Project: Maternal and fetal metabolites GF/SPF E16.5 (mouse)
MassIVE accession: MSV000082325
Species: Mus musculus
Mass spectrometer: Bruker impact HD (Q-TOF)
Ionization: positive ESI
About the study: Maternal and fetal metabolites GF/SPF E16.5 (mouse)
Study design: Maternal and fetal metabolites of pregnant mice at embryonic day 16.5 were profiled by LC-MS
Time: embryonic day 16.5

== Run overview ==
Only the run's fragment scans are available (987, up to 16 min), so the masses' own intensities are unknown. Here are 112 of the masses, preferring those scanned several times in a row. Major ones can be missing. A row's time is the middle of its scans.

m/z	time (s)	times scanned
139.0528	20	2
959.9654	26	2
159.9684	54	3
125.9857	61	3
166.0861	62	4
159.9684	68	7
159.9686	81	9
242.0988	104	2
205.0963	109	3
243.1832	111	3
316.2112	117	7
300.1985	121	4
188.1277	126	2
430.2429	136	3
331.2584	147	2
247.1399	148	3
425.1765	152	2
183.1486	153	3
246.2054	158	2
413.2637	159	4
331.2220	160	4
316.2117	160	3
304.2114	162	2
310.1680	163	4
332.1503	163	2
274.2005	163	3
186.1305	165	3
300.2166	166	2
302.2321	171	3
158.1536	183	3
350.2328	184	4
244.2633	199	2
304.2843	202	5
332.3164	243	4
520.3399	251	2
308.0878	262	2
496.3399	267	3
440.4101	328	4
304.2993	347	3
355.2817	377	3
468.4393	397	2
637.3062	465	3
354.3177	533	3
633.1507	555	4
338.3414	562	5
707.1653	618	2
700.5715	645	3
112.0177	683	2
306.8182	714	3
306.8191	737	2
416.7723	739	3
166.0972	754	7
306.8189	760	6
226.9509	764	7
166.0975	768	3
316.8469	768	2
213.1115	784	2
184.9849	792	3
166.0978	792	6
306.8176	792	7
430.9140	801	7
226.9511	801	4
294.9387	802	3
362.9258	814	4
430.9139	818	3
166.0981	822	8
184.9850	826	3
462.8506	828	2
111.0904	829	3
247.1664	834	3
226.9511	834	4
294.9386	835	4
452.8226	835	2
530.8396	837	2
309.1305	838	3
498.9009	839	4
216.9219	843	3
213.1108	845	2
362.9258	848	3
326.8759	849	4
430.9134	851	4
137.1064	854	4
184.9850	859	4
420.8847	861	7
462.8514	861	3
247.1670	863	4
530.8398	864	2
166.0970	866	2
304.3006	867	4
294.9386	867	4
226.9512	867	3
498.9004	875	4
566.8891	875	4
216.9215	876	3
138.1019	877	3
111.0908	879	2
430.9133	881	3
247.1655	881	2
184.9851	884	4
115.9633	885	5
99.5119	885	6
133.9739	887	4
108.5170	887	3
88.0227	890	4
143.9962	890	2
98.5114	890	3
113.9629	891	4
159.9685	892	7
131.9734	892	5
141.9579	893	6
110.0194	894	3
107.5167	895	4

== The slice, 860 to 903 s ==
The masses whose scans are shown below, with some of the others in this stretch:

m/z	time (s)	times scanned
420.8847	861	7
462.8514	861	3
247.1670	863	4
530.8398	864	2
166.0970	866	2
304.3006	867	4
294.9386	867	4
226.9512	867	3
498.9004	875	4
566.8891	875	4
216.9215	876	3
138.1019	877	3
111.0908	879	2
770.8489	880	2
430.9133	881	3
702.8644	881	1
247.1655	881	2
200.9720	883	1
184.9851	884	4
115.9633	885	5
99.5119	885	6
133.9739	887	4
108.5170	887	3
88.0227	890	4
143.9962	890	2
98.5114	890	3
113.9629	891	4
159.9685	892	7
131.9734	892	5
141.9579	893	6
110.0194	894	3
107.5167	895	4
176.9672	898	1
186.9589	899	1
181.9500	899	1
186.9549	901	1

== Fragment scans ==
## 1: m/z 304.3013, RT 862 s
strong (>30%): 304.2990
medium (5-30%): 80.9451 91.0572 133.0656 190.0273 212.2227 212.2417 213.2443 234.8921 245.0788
Best ion formula, uncertain: C21H38N+.

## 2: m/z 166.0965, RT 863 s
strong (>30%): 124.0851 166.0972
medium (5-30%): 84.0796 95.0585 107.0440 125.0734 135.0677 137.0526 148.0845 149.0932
Best ion formula, uncertain: C8H12N3O+. This scan alone may not settle the call.

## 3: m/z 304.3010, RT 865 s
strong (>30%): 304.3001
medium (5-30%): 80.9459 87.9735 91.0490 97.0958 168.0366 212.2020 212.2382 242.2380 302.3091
Best ion formula, uncertain: C21H38N+. This scan alone may not settle the call.

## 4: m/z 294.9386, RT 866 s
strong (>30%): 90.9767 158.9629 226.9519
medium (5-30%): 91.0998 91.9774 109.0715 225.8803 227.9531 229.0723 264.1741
Likely salt cluster ion.

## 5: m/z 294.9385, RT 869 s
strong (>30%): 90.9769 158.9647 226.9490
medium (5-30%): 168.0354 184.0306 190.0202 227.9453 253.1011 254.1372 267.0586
Likely salt cluster ion.

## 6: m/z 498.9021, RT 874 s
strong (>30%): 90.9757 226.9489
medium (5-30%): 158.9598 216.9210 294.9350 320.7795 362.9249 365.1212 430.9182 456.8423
Likely salt cluster ion. This scan alone may not settle the call.

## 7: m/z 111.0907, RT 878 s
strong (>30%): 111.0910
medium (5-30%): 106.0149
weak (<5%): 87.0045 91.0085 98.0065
Best ion formula, uncertain: C6H11N2+.

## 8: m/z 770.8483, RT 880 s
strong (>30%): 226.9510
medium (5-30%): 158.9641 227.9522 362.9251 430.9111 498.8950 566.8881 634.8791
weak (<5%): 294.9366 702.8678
Likely salt cluster ion. This scan alone may not settle the call.

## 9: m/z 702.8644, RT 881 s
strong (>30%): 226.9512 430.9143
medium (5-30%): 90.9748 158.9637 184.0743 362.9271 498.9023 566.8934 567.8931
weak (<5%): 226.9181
Likely salt cluster ion.

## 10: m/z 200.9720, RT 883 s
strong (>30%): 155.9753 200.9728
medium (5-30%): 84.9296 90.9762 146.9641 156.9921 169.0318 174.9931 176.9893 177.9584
Likely inorganic or metal-containing ion. This scan alone may not settle the call.

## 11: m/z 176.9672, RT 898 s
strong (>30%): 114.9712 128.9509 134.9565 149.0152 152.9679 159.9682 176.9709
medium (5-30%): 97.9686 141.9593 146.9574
Neutral losses: CH2O to 146.9574, C2H2O to 134.9565. Formula: undetermined. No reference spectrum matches.

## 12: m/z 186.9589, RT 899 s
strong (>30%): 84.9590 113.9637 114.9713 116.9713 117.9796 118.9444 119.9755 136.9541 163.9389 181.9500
Likely inorganic or metal-containing ion.

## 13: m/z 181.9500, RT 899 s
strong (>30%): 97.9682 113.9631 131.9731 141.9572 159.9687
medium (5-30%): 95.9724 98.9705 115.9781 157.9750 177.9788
Likely inorganic or metal-containing ion.

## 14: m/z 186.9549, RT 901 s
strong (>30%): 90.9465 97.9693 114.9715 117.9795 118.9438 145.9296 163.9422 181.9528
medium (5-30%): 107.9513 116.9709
Likely inorganic or metal-containing ion.

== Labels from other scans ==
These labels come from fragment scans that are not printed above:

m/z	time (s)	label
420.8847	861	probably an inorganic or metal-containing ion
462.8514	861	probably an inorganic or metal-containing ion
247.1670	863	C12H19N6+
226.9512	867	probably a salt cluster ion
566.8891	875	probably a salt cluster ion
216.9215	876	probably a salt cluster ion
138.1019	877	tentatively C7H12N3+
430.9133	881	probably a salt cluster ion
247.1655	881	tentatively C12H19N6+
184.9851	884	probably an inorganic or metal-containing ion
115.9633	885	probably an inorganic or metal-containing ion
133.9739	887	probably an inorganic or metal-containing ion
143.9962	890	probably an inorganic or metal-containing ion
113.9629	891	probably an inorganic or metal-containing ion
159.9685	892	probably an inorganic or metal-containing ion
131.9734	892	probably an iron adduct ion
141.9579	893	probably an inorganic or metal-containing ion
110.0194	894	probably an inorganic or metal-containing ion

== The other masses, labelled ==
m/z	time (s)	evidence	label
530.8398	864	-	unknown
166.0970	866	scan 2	tentatively C8H12N3O+
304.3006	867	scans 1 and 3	tentatively C21H38N+
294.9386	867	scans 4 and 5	probably a salt cluster ion
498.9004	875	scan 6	probably a salt cluster ion
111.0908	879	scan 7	tentatively C6H11N2+
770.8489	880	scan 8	probably a salt cluster ion
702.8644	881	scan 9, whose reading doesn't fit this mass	unknown
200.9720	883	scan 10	probably an inorganic or metal-containing ion
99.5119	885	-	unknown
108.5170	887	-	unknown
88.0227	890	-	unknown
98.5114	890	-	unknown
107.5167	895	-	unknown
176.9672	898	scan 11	unknown
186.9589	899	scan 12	probably an inorganic or metal-containing ion
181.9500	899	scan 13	probably an inorganic or metal-containing ion
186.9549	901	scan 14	probably an inorganic or metal-containing ion